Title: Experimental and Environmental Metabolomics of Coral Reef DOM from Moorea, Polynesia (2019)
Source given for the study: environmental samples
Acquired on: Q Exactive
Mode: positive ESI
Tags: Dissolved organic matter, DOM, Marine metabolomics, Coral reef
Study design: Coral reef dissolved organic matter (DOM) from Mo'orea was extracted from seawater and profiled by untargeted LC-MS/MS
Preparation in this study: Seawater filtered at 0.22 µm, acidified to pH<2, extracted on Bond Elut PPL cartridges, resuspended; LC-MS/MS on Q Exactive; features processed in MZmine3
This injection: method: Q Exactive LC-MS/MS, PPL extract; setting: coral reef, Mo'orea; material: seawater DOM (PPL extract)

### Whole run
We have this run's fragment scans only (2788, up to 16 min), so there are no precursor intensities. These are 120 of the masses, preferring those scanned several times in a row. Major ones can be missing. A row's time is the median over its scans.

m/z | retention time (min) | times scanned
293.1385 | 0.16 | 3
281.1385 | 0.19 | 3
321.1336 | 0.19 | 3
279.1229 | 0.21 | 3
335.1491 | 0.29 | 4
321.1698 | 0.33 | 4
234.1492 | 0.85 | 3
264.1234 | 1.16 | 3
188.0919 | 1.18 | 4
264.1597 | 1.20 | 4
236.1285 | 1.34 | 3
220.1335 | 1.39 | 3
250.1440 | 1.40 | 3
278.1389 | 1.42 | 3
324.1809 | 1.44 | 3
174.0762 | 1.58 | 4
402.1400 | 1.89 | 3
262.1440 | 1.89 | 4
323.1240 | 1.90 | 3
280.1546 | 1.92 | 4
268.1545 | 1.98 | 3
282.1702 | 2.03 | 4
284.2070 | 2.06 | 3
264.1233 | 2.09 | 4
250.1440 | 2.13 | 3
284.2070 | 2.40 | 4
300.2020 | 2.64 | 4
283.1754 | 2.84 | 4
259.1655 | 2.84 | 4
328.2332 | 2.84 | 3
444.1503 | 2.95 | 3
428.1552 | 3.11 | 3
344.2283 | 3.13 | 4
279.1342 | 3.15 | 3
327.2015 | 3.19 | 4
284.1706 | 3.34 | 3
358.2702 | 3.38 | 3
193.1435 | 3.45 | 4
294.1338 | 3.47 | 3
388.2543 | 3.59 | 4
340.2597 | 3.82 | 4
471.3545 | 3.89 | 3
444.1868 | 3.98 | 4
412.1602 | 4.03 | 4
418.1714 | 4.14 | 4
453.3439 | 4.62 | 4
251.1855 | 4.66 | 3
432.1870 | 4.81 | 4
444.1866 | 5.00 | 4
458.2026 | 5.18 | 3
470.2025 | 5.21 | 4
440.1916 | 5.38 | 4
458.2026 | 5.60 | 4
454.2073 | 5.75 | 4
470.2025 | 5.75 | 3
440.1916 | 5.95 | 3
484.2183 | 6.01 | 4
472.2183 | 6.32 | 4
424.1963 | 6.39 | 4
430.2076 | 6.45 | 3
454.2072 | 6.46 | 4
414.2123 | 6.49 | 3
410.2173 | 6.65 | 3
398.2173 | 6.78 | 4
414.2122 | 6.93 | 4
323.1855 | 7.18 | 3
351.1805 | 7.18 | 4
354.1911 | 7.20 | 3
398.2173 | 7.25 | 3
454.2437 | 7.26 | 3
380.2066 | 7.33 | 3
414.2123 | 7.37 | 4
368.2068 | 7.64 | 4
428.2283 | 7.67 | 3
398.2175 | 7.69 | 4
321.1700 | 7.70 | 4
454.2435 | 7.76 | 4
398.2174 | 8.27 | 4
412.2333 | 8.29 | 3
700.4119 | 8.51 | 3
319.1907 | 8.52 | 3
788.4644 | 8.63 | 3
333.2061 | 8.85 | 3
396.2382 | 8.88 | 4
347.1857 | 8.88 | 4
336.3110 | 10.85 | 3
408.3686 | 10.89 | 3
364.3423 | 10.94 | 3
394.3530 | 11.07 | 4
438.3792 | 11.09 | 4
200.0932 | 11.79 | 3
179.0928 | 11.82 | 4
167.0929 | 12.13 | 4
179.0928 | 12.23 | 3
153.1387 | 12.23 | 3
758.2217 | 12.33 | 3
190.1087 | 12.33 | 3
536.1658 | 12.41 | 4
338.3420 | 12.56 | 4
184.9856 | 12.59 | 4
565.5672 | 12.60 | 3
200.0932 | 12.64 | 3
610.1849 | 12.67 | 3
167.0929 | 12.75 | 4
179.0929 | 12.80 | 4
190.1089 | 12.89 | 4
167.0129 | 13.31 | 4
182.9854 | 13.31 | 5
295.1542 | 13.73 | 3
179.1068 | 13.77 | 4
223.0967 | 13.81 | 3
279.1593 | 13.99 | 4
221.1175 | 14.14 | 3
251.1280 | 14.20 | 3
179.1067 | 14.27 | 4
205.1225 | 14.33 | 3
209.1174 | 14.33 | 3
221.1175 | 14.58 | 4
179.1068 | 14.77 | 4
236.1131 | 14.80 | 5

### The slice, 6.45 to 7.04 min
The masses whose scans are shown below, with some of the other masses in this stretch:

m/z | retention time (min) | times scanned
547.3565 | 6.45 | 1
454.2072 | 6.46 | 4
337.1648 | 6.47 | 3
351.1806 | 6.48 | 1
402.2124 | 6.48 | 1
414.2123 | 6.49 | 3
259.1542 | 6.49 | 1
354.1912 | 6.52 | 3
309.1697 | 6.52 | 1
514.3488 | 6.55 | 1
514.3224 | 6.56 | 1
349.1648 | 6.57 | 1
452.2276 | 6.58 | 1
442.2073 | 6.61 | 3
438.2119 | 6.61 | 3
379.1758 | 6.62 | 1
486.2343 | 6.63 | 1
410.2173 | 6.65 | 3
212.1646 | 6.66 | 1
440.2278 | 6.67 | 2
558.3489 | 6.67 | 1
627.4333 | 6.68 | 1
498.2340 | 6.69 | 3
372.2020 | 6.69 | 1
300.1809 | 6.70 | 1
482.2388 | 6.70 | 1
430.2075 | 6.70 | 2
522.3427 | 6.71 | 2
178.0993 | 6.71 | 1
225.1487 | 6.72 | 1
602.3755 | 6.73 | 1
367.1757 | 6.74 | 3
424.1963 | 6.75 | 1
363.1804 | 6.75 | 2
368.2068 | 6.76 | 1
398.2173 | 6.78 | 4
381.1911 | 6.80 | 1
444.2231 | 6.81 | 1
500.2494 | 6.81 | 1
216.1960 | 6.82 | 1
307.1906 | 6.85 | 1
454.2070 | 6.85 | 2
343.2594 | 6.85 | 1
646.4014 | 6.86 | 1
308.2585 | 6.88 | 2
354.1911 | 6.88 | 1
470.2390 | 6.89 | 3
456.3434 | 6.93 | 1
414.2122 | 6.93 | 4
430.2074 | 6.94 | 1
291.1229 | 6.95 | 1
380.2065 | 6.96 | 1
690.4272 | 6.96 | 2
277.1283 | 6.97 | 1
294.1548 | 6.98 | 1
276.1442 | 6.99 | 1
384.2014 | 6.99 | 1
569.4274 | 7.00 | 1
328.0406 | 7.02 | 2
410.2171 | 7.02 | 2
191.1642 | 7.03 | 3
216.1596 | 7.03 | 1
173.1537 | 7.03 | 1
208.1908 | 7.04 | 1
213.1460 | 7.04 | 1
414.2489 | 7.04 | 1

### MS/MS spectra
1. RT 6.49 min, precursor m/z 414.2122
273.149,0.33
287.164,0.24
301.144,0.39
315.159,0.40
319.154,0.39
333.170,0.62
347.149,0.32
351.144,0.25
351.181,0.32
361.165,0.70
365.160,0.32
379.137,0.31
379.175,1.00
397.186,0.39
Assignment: C20H32NO8+; most likely C20H28O8 as [M+NH4]+. No structure assigned.
Annotated peaks: 397.186 = C20H29O8+ (loss of NH3) | 379.175 = C20H27O7+ (loss of H2O + NH3) | 365.160 = C19H25O7+ | 361.165 = C20H25O6+ (loss of 2 H2O + NH3) | 351.181 = C19H27O6+ (loss of CH5NO2) | 351.144 = C18H23O7+ | 347.149 = C19H23O6+ | 333.170 = C19H25O5+ | 319.154 = C18H23O5+ | 315.159 = C19H23O4+ | 301.144 = C18H21O4+ | 287.164 = C18H23O3+ | 273.149 = C17H21O3+

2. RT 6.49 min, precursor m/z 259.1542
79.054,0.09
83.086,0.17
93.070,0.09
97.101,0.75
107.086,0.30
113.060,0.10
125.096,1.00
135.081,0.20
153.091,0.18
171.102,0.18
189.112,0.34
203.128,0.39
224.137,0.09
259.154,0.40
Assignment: The ion is C13H23O5+.
Annotated peaks: 259.154 = C13H23O5+ precursor | 203.128 = C10H19O4+ (loss of C3H4O) | 189.112 = C9H17O4+ (loss of C4H6O) | 171.102 = C9H15O3+ (loss of C4H8O2) | 153.091 = C9H13O2+ | 135.081 = C9H11O+ | 125.096 = C8H13O+ | 113.060 = C6H9O2+ | 107.086 = C8H11+ | 97.101 = C7H13+ | 93.070 = C7H9+ | 83.086 = C6H11+ | 79.054 = C6H7+

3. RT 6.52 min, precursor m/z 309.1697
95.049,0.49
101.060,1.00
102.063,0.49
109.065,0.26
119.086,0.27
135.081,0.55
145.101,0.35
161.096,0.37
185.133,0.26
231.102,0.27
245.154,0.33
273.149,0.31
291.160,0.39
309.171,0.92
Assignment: C17H25O5+; most likely C17H24O5 as [M+H]+. No structure assigned.
Annotated peaks: 309.171 = C17H25O5+ precursor | 291.160 = C17H23O4+ (loss of H2O) | 273.149 = C17H21O3+ (loss of 2 H2O) | 245.154 = C16H21O2+ (loss of CH2O2 + H2O) | 231.102 = C14H15O3+ | 185.133 = C14H17+ | 161.096 = C11H13O+ | 145.101 = C11H13+ | 135.081 = C9H11O+ | 119.086 = C9H11+ | 109.065 = C7H9O+ | 101.060 = C5H9O2+ | 95.049 = C6H7O+

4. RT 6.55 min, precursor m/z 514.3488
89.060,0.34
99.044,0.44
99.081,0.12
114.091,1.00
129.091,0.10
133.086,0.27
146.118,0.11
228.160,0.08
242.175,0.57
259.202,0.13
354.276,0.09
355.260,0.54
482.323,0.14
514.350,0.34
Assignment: C26H48N3O7+; most likely C26H47N3O7 as [M+H]+. No structure assigned. Class: Fatty Acyls.
Annotated peaks: 514.350 = C26H48N3O7+ precursor | 482.323 = C25H44N3O6+ (loss of CH4O) | 355.260 = C19H35N2O4+ | 354.276 = C19H36N3O3+ | 259.202 = C13H27N2O3+ | 242.175 = C13H24NO3+ | 228.160 = C12H22NO3+ | 146.118 = C7H16NO2+ | 129.091 = C7H13O2+ | 114.091 = C6H12NO+ | 99.081 = C6H11O+ | 99.044 = C5H7O2+
Ranked candidates for C26H47N3O7 [M+H]+: 0.44 COC(=O)CCCCCNC(=O)CCCCCNC(=O)CCCCCNC(=O)CCCCC(=O)OC | 0.56 something else

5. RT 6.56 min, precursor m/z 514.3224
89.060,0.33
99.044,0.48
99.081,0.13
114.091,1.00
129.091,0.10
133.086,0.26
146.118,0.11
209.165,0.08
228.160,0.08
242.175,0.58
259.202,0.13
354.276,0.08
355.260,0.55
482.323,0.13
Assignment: The ion is C23H48NO11+.
Annotated peaks: 242.175 = C13H24NO3+ | 228.160 = C12H22NO3+ | 133.086 = C6H13O3+ | 129.091 = C7H13O2+ | 99.081 = C6H11O+ | 99.044 = C5H7O2+ | 89.060 = C4H9O2+

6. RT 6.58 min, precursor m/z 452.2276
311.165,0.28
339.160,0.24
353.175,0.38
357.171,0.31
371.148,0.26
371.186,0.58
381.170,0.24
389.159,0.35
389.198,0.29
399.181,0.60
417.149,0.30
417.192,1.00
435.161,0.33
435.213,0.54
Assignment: C23H34NO8+; most likely C23H30O8 as [M+NH4]+. No structure assigned.
Annotated peaks: 417.192 = C23H29O7+ (loss of H2O + NH3) | 399.181 = C23H27O6+ (loss of 2 H2O + NH3) | 389.159 = C21H25O7+ | 381.170 = C23H25O5+ | 371.186 = C22H27O5+ | 357.171 = C21H25O5+ | 353.175 = C22H25O4+ | 339.160 = C21H23O4+ | 311.165 = C20H23O3+

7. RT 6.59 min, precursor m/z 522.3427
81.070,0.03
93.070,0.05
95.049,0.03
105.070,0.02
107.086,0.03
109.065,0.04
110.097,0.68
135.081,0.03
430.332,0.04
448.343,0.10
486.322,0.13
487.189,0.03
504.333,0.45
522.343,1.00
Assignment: The ion is C29H48NO7+.
Annotated peaks: 522.343 = C29H48NO7+ precursor | 504.333 = C29H46NO6+ (loss of H2O) | 486.322 = C29H44NO5+ (loss of 2 H2O) | 448.343 = C27H46NO4+ (loss of C2H2O3) | 430.332 = C27H44NO3+ (loss of C2H4O4) | 110.097 = C7H12N+ | 109.065 = C7H9O+ | 107.086 = C8H11+ | 95.049 = C6H7O+ | 93.070 = C7H9+ | 81.070 = C6H9+

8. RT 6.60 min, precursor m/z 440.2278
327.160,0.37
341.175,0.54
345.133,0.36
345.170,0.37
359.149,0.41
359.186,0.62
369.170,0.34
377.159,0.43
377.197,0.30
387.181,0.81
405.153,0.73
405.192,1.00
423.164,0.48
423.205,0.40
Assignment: C22H34NO8+; most likely C22H30O8 as [M+NH4]+. No structure assigned.
Annotated peaks: 405.192 = C22H29O7+ (loss of H2O + NH3) | 387.181 = C22H27O6+ (loss of 2 H2O + NH3) | 377.197 = C21H29O6+ (loss of CH5NO2) | 377.159 = C20H25O7+ | 369.170 = C22H25O5+ | 359.186 = C21H27O5+ | 359.149 = C20H23O6+ | 345.170 = C20H25O5+ | 345.133 = C19H21O6+ | 341.175 = C21H25O4+ | 327.160 = C20H23O4+

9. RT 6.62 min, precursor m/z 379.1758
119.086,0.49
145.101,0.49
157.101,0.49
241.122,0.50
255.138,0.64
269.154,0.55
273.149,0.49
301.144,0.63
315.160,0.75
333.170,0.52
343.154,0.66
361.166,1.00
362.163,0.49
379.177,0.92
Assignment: The ion is C20H27O7+.
Annotated peaks: 379.177 = C20H27O7+ precursor | 361.166 = C20H25O6+ (loss of H2O) | 343.154 = C20H23O5+ (loss of 2 H2O) | 333.170 = C19H25O5+ (loss of CH2O2) | 315.160 = C19H23O4+ (loss of CH2O2 + H2O) | 301.144 = C18H21O4+ (loss of C2H6O3) | 273.149 = C17H21O3+ | 269.154 = C18H21O2+ | 255.138 = C17H19O2+ | 241.122 = C16H17O2+ | 157.101 = C12H13+ | 145.101 = C11H13+ | 119.086 = C9H11+

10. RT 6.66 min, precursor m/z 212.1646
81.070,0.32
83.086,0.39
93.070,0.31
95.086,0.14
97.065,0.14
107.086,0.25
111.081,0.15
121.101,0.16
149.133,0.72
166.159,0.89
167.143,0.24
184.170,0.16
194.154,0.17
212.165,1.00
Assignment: The ion is C12H22NO2+.
Annotated peaks: 212.165 = C12H22NO2+ precursor | 194.154 = C12H20NO+ (loss of H2O) | 184.170 = C11H22NO+ (loss of CO) | 167.143 = C11H19O+ (loss of CH3NO) | 166.159 = C11H20N+ (loss of CH2O2) | 149.133 = C11H17+ (loss of CH5NO2) | 121.101 = C9H13+ (loss of C3H9NO2) | 111.081 = C7H11O+ | 107.086 = C8H11+ | 97.065 = C6H9O+ | 95.086 = C7H11+ | 93.070 = C7H9+ | 83.086 = C6H11+ | 81.070 = C6H9+

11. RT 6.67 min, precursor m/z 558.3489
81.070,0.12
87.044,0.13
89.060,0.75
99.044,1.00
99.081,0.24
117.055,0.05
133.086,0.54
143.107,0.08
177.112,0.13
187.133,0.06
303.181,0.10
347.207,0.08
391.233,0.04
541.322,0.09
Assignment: C25H52NO12+; most likely C25H48O12 as [M+NH4]+. No structure assigned.
Annotated peaks: 541.322 = C25H49O12+ (loss of NH3) | 303.181 = C15H27O6+ | 187.133 = C10H19O3+ | 177.112 = C8H17O4+ | 143.107 = C8H15O2+ | 133.086 = C6H13O3+ | 117.055 = C5H9O3+ | 99.081 = C6H11O+ | 99.044 = C5H7O2+ | 89.060 = C4H9O2+ | 87.044 = C4H7O2+ | 81.070 = C6H9+

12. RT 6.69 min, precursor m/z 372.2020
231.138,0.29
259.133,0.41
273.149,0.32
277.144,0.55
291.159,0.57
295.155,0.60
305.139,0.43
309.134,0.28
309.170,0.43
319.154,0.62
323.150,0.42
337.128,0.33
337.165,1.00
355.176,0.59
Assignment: C18H30NO7+; most likely C18H26O7 as [M+NH4]+. No structure assigned.
Annotated peaks: 355.176 = C18H27O7+ (loss of NH3) | 337.165 = C18H25O6+ (loss of H2O + NH3) | 323.150 = C17H23O6+ | 319.154 = C18H23O5+ (loss of 2 H2O + NH3) | 309.170 = C17H25O5+ (loss of CH5NO2) | 309.134 = C16H21O6+ | 305.139 = C17H21O5+ | 295.155 = C16H23O5+ (loss of C2H7NO2) | 291.159 = C17H23O4+ | 277.144 = C16H21O4+ | 273.149 = C17H21O3+ | 259.133 = C16H19O3+ | 231.138 = C15H19O2+

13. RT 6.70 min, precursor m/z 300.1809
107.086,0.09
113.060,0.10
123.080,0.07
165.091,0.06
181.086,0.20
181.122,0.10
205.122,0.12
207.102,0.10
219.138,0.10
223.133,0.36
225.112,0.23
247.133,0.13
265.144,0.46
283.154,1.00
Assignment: C15H26NO5+; most likely C15H22O5 as [M+NH4]+. No structure assigned.
Annotated peaks: 283.154 = C15H23O5+ (loss of NH3) | 265.144 = C15H21O4+ (loss of H2O + NH3) | 247.133 = C15H19O3+ (loss of 2 H2O + NH3) | 225.112 = C12H17O4+ (loss of C3H9NO) | 223.133 = C13H19O3+ (loss of C2H7NO2) | 219.138 = C14H19O2+ | 207.102 = C12H15O3+ | 205.122 = C13H17O2+ | 181.122 = C11H17O2+ | 181.086 = C10H13O3+ | 165.091 = C10H13O2+ | 123.080 = C8H11O+ | 113.060 = C6H9O2+ | 107.086 = C8H11+

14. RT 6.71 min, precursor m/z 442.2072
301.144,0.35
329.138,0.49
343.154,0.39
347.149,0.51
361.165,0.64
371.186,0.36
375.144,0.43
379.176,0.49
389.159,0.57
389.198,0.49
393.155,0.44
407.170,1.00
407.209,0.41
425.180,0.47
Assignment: C21H32NO9+; most likely C21H28O9 as [M+NH4]+. No structure assigned.
Annotated peaks: 407.170 = C21H27O8+ (loss of H2O + NH3) | 393.155 = C20H25O8+ | 389.159 = C21H25O7+ (loss of 2 H2O + NH3) | 379.176 = C20H27O7+ (loss of CH5NO2) | 375.144 = C20H23O7+ | 361.165 = C20H25O6+ | 347.149 = C19H23O6+ | 343.154 = C20H23O5+ | 329.138 = C19H21O5+ | 301.144 = C18H21O4+

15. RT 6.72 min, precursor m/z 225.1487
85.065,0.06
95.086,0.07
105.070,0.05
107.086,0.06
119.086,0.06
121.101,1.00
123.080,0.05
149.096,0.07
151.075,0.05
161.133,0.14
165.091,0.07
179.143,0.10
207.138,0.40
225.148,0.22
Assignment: C13H21O3+; most likely C13H20O3 as [M+H]+. No structure assigned.
Annotated peaks: 225.148 = C13H21O3+ precursor | 207.138 = C13H19O2+ (loss of H2O) | 179.143 = C12H19O+ (loss of CH2O2) | 165.091 = C10H13O2+ (loss of C3H8O) | 161.133 = C12H17+ (loss of CH2O2 + H2O) | 151.075 = C9H11O2+ (loss of C4H10O) | 149.096 = C10H13O+ (loss of C3H8O2) | 123.080 = C8H11O+ | 121.101 = C9H13+ | 119.086 = C9H11+ | 107.086 = C8H11+ | 105.070 = C8H9+ | 95.086 = C7H11+ | 85.065 = C5H9O+

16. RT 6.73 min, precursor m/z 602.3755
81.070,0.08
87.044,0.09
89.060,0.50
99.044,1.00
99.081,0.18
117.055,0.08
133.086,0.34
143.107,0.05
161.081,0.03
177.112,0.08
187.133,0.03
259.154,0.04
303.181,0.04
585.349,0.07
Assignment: C27H56NO13+; most likely C27H52O13 as [M+NH4]+. No structure assigned.
Annotated peaks: 585.349 = C27H53O13+ (loss of NH3) | 303.181 = C15H27O6+ | 177.112 = C8H17O4+ | 143.107 = C8H15O2+ | 133.086 = C6H13O3+ | 117.055 = C5H9O3+ | 99.081 = C6H11O+ | 99.044 = C5H7O2+ | 89.060 = C4H9O2+ | 87.044 = C4H7O2+ | 81.070 = C6H9+

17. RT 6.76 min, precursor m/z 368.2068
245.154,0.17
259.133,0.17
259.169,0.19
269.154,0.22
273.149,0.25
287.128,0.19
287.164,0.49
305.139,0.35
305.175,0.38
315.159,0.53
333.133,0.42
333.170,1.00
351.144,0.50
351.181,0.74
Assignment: C19H30NO6+; most likely C19H26O6 as [M+NH4]+. No structure assigned.
Annotated peaks: 351.181 = C19H27O6+ (loss of NH3) | 333.170 = C19H25O5+ (loss of H2O + NH3) | 315.159 = C19H23O4+ (loss of 2 H2O + NH3) | 305.175 = C18H25O4+ (loss of CH5NO2) | 305.139 = C17H21O5+ | 287.164 = C18H23O3+ | 287.128 = C17H19O4+ | 273.149 = C17H21O3+ | 269.154 = C18H21O2+ | 259.169 = C17H23O2+ | 259.133 = C16H19O3+ | 245.154 = C16H21O2+

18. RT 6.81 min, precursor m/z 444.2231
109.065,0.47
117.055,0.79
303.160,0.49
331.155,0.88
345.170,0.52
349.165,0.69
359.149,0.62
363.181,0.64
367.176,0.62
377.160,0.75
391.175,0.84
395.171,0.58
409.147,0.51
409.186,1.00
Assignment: C21H34NO9+; most likely C21H30O9 as [M+NH4]+. No structure assigned.
Annotated peaks: 409.186 = C21H29O8+ (loss of H2O + NH3) | 395.171 = C20H27O8+ | 391.175 = C21H27O7+ (loss of 2 H2O + NH3) | 377.160 = C20H25O7+ | 367.176 = C19H27O7+ (loss of C2H7NO2) | 363.181 = C20H27O6+ | 359.149 = C20H23O6+ | 349.165 = C19H25O6+ | 345.170 = C20H25O5+ | 331.155 = C19H23O5+ | 303.160 = C18H23O4+ | 117.055 = C5H9O3+ | 109.065 = C7H9O+

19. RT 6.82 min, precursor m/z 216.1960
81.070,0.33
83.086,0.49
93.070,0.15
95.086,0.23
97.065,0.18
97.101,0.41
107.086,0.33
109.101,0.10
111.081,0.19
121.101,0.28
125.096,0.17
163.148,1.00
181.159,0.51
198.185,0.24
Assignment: The ion is C12H26NO2+.
Annotated peaks: 198.185 = C12H24NO+ (loss of H2O) | 181.159 = C12H21O+ (loss of H2O + NH3) | 163.148 = C12H19+ (loss of 2 H2O + NH3) | 121.101 = C9H13+ | 111.081 = C7H11O+ | 109.101 = C8H13+ | 107.086 = C8H11+ | 97.101 = C7H13+ | 97.065 = C6H9O+ | 95.086 = C7H11+ | 93.070 = C7H9+ | 83.086 = C6H11+ | 81.070 = C6H9+

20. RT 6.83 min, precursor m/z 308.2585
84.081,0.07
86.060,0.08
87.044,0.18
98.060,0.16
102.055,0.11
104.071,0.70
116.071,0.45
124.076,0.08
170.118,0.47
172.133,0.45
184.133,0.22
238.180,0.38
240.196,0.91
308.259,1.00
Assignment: The ion is C19H34NO2+.
Annotated peaks: 308.259 = C19H34NO2+ precursor | 240.196 = C14H26NO2+ (loss of C5H8) | 238.180 = C14H24NO2+ (loss of C5H10) | 184.133 = C10H18NO2+ | 172.133 = C9H18NO2+ | 170.118 = C9H16NO2+ | 124.076 = C7H10NO+ | 116.071 = C5H10NO2+ | 104.071 = C4H10NO2+ | 102.055 = C4H8NO2+ | 98.060 = C5H8NO+ | 87.044 = C4H7O2+ | 86.060 = C4H8NO+ | 84.081 = C5H10N+

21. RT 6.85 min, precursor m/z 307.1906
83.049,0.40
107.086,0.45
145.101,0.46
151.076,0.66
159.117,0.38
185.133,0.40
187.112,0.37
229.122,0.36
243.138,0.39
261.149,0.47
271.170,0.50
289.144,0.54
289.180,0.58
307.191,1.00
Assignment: The ion is C18H27O4+.
Annotated peaks: 307.191 = C18H27O4+ precursor | 289.180 = C18H25O3+ (loss of H2O) | 271.170 = C18H23O2+ (loss of 2 H2O) | 261.149 = C16H21O3+ (loss of C2H6O) | 243.138 = C16H19O2+ | 229.122 = C15H17O2+ | 187.112 = C13H15O+ | 185.133 = C14H17+ | 159.117 = C12H15+ | 151.076 = C9H11O2+ | 145.101 = C11H13+ | 107.086 = C8H11+ | 83.049 = C5H7O+

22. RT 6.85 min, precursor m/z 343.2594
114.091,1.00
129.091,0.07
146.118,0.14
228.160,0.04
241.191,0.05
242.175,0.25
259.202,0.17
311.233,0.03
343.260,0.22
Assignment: C18H35N2O4+; most likely C18H34N2O4 as [M+H]+. No structure assigned.
Annotated peaks: 343.260 = C18H35N2O4+ precursor | 259.202 = C13H27N2O3+ (loss of C5H8O) | 242.175 = C13H24NO3+ | 241.191 = C13H25N2O2+ | 228.160 = C12H22NO3+ | 146.118 = C7H16NO2+ | 129.091 = C7H13O2+ | 114.091 = C6H12NO+

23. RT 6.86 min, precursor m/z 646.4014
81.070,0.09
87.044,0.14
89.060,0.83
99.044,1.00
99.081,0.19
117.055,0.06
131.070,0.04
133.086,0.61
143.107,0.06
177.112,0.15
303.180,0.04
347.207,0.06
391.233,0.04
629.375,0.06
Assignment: C29H60NO14+; most likely C29H56O14 as [M+NH4]+. No structure assigned. Class: Carboxylic acids and derivatives.
Annotated peaks: 629.375 = C29H57O14+ (loss of NH3) | 347.207 = C17H31O7+ | 303.180 = C15H27O6+ | 177.112 = C8H17O4+ | 143.107 = C8H15O2+ | 133.086 = C6H13O3+ | 131.070 = C6H11O3+ | 117.055 = C5H9O3+ | 99.081 = C6H11O+ | 99.044 = C5H7O2+ | 89.060 = C4H9O2+ | 87.044 = C4H7O2+ | 81.070 = C6H9+
Ranked candidates for C29H56O14 [M+NH4]+: 0.21 C#CCOCCOCCOCCOCCOCCOCCOCCOCCOCCOCCOCCOCCOCCO | 0.79 something else

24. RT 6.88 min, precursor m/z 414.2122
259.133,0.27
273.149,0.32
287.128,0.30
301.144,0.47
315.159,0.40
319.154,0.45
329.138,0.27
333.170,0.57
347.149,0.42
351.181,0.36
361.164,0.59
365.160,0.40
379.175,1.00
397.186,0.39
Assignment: C20H32NO8+; most likely C20H28O8 as [M+NH4]+. No structure assigned.
Annotated peaks: 397.186 = C20H29O8+ (loss of NH3) | 379.175 = C20H27O7+ (loss of H2O + NH3) | 365.160 = C19H25O7+ | 361.164 = C20H25O6+ (loss of 2 H2O + NH3) | 351.181 = C19H27O6+ (loss of CH5NO2) | 347.149 = C19H23O6+ | 333.170 = C19H25O5+ | 329.138 = C19H21O5+ | 319.154 = C18H23O5+ | 315.159 = C19H23O4+ | 301.144 = C18H21O4+ | 287.128 = C17H19O4+ | 273.149 = C17H21O3+

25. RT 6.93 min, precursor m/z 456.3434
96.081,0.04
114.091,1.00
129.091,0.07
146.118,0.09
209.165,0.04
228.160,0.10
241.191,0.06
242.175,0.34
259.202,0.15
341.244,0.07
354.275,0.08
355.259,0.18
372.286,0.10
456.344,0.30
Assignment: C24H46N3O5+; most likely C24H45N3O5 as [M+H]+. No structure assigned. Class: Fatty Acyls.
Annotated peaks: 456.344 = C24H46N3O5+ precursor | 372.286 = C19H38N3O4+ (loss of C5H8O) | 355.259 = C19H35N2O4+ | 354.275 = C19H36N3O3+ | 341.244 = C18H33N2O4+ | 259.202 = C13H27N2O3+ | 242.175 = C13H24NO3+ | 241.191 = C13H25N2O2+ | 228.160 = C12H22NO3+ | 209.165 = C12H21N2O+ | 146.118 = C7H16NO2+ | 129.091 = C7H13O2+ | 114.091 = C6H12NO+ | 96.081 = C6H10N+

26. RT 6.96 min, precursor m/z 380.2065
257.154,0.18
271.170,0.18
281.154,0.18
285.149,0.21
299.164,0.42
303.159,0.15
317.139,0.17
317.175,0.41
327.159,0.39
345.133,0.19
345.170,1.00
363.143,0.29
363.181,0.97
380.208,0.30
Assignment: The ion is C20H30NO6+.
Annotated peaks: 380.208 = C20H30NO6+ precursor | 363.181 = C20H27O6+ (loss of NH3) | 345.170 = C20H25O5+ (loss of H2O + NH3) | 327.159 = C20H23O4+ (loss of 2 H2O + NH3) | 317.175 = C19H25O4+ (loss of CH5NO2) | 317.139 = C18H21O5+ | 303.159 = C18H23O4+ (loss of C2H7NO2) | 299.164 = C19H23O3+ | 285.149 = C18H21O3+ | 281.154 = C19H21O2+ | 271.170 = C18H23O2+ | 257.154 = C17H21O2+

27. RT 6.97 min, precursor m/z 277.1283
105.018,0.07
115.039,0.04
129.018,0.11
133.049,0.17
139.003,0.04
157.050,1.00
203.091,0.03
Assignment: Triethyl citrate, C12H20O7, [M+H]+, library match (level 2). SMILES CCOC(=O)CC(O)(CC(=O)OCC)C(=O)OCC.
Annotated peaks: 203.091 = C9H15O5+ (loss of C3H6O2) | 157.050 = C7H9O4+ | 133.049 = C5H9O4+ | 129.018 = C5H5O4+ | 115.039 = C5H7O3+ | 105.018 = C3H5O4+

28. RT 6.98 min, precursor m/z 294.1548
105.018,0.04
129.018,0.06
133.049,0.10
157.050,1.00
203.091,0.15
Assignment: Elutes with scan 27, and the two masses fit one molecule, C12H20O7, as [M+H]+ there and [M+NH4]+ here. Triethyl citrate, C12H20O7, [M+NH4]+, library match (level 2). SMILES CCOC(=O)CC(O)(CC(=O)OCC)C(=O)OCC. Belongs to Carboxylic acids and derivatives.
Annotated peaks: 203.091 = C9H15O5+ (loss of C3H9NO2) | 157.050 = C7H9O4+ | 133.049 = C5H9O4+ | 129.018 = C5H5O4+ | 105.018 = C3H5O4+

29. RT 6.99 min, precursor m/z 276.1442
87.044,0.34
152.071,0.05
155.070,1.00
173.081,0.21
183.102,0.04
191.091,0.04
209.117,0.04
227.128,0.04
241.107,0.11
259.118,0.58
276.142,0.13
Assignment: The ion is C12H22NO6+.
Annotated peaks: 276.142 = C12H22NO6+ precursor | 259.118 = C12H19O6+ (loss of NH3) | 241.107 = C12H17O5+ (loss of H2O + NH3) | 183.102 = C10H15O3+ (loss of C2H7NO3) | 173.081 = C8H13O4+ | 155.070 = C8H11O3+ | 87.044 = C4H7O2+

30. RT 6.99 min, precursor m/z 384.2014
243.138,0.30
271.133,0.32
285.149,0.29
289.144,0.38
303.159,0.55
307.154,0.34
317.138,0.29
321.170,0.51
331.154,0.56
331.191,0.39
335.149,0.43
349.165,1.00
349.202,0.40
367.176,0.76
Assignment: C19H30NO7+; most likely C19H26O7 as [M+NH4]+. No structure assigned.
Annotated peaks: 367.176 = C19H27O7+ (loss of NH3) | 349.165 = C19H25O6+ (loss of H2O + NH3) | 335.149 = C18H23O6+ | 331.154 = C19H23O5+ (loss of 2 H2O + NH3) | 321.170 = C18H25O5+ (loss of CH5NO2) | 317.138 = C18H21O5+ | 307.154 = C17H23O5+ (loss of C2H7NO2) | 303.159 = C18H23O4+ | 289.144 = C17H21O4+ | 285.149 = C18H21O3+ | 271.133 = C17H19O3+ | 243.138 = C16H19O2+

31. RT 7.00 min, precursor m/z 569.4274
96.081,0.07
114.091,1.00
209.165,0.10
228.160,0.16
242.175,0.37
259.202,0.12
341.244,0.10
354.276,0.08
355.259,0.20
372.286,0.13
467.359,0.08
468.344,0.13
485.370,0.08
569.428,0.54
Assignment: C30H57N4O6+; most likely C30H56N4O6 as [M+H]+. No structure assigned.
Annotated peaks: 569.428 = C30H57N4O6+ precursor | 485.370 = C25H49N4O5+ (loss of C5H8O) | 468.344 = C25H46N3O5+ | 467.359 = C25H47N4O4+ | 372.286 = C19H38N3O4+ | 355.259 = C19H35N2O4+ | 354.276 = C19H36N3O3+ | 341.244 = C18H33N2O4+ | 259.202 = C13H27N2O3+ | 242.175 = C13H24NO3+ | 228.160 = C12H22NO3+ | 209.165 = C12H21N2O+ | 114.091 = C6H12NO+ | 96.081 = C6H10N+
Ranked candidates for C30H56N4O6 [M+H]+: 0.14 CCCCC(=O)NCCCCCC(=O)NCCCCCC(=O)NCCCCCC(=O)NCCCCCC(=O)OC (in silico) | 0.86 something else

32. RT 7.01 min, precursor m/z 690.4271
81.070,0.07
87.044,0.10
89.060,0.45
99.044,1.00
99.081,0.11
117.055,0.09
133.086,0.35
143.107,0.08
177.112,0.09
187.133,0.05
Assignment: C31H64NO15+; most likely C31H60O15 as [M+NH4]+. No structure assigned.
Annotated peaks: 187.133 = C10H19O3+ | 177.112 = C8H17O4+ | 143.107 = C8H15O2+ | 133.086 = C6H13O3+ | 117.055 = C5H9O3+ | 99.081 = C6H11O+ | 99.044 = C5H7O2+ | 89.060 = C4H9O2+ | 87.044 = C4H7O2+ | 81.070 = C6H9+
Ranked candidates for C31H60O15 [M+NH4]+: 0.19 C#CCOCCOCCOCCOCCOCCOCCOCCOCCOCCOCCOCCOCCOCCOCCO | 0.06 C=CC(=O)OCCOCCOCCOCCOCCOCCOCCOCCOCCOCCOCCOCCOCCOCC | 0.75 something else

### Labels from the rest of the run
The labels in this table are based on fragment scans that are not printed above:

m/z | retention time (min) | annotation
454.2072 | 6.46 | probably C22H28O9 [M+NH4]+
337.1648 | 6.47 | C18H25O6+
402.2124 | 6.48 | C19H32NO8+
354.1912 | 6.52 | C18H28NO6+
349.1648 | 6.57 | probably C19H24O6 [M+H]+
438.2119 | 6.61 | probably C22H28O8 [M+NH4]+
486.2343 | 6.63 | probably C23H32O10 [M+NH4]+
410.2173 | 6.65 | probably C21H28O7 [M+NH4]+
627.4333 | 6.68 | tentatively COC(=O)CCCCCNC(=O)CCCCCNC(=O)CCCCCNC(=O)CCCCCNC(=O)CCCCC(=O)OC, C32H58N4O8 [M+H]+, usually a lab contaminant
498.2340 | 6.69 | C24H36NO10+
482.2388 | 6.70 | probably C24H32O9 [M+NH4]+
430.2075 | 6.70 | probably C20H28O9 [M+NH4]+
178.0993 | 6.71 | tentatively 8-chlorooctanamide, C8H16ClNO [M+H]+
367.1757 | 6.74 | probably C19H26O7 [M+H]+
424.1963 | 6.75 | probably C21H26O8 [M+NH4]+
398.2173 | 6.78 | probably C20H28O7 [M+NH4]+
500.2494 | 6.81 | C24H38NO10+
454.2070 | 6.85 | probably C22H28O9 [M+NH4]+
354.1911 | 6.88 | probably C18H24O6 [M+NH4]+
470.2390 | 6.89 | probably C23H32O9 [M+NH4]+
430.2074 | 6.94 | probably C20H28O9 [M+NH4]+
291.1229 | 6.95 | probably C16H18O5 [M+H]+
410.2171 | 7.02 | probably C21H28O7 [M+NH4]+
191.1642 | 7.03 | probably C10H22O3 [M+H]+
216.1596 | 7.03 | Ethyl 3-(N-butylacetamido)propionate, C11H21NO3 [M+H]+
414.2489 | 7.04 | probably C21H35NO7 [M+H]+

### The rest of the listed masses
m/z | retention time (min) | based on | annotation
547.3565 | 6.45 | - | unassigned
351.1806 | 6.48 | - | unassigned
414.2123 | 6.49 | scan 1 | probably C20H28O8 [M+NH4]+
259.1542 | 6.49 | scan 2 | C13H23O5+
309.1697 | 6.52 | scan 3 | probably C17H24O5 [M+H]+
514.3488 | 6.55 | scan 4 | probably C26H47N3O7 [M+H]+
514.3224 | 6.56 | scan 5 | C23H48NO11+, in a PEG-type series, so probably a contaminant
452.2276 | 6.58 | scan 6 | probably C23H30O8 [M+NH4]+
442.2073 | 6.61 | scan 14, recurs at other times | probably C21H28O9 [M+NH4]+ (perhaps background, or a peak's tail)
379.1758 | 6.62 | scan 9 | C20H27O7+
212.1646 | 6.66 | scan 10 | C12H22NO2+
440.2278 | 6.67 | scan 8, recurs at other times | probably C22H30O8 [M+NH4]+ (perhaps background, or a peak's tail)
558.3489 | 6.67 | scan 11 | probably C25H48O12 [M+NH4]+, in a PEG-type series, so probably a contaminant
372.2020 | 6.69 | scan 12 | probably C18H26O7 [M+NH4]+
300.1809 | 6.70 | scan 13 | probably C15H22O5 [M+NH4]+
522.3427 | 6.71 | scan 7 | C29H48NO7+
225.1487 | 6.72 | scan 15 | probably C13H20O3 [M+H]+
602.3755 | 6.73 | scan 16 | probably C27H52O13 [M+NH4]+, in a PEG-type series, so probably a contaminant
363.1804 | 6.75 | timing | probably [M+H-H2O]+ of the molecule that gives 398.2173 (C20H28O7)
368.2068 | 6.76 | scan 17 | probably C19H26O6 [M+NH4]+
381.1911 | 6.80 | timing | probably [M+H]+ of the molecule that gives 398.2173 (C20H28O7)
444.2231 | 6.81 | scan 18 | probably C21H30O9 [M+NH4]+
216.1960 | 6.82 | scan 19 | C12H26NO2+
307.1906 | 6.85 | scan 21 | C18H27O4+
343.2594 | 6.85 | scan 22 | probably C18H34N2O4 [M+H]+
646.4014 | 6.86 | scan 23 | probably C29H56O14 [M+NH4]+, in a PEG-type series, so probably a contaminant
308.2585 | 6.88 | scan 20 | C19H34NO2+
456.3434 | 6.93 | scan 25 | probably C24H45N3O5 [M+H]+
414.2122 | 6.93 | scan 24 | probably C20H28O8 [M+NH4]+
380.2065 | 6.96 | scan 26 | C20H30NO6+
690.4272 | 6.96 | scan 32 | probably C31H60O15 [M+NH4]+, in a PEG-type series, so probably a contaminant
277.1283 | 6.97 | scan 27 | putatively Triethyl citrate, C12H20O7 [M+H]+, usually a lab contaminant
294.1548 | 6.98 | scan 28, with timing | probably [M+NH4]+ of the molecule that gives 277.1283 (putatively Triethyl citrate), usually a lab contaminant
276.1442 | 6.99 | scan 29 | C12H22NO6+
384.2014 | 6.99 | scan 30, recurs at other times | probably C19H26O7 [M+NH4]+ (perhaps background, or a peak's tail)
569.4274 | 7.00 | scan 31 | probably C30H56N4O6 [M+H]+
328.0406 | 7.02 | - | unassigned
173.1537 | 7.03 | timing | probably [M+H-H2O]+ of the molecule that gives 191.1642 (C10H22O3)
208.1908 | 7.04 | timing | probably [M+NH4]+ of the molecule that gives 191.1642 (C10H22O3)
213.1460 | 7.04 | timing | probably [M+Na]+ of the molecule that gives 191.1642 (C10H22O3)

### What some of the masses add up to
- At 6.78 min, 3 masses probably come from one molecule, C20H28O7: 398.2173 [M+NH4]+, 381.1911 [M+H]+ and 363.1804 [M+H-H2O]+.
- At 6.97 min, 2 masses probably come from one molecule, putatively Triethyl citrate (C12H20O7), usually a lab contaminant: 277.1283 [M+H]+ and 294.1548 [M+NH4]+.
- At 7.03 min, 4 masses probably come from one molecule, C10H22O3: 191.1642 [M+H]+, 213.1460 [M+Na]+, 208.1908 [M+NH4]+ and 173.1537 [M+H-H2O]+.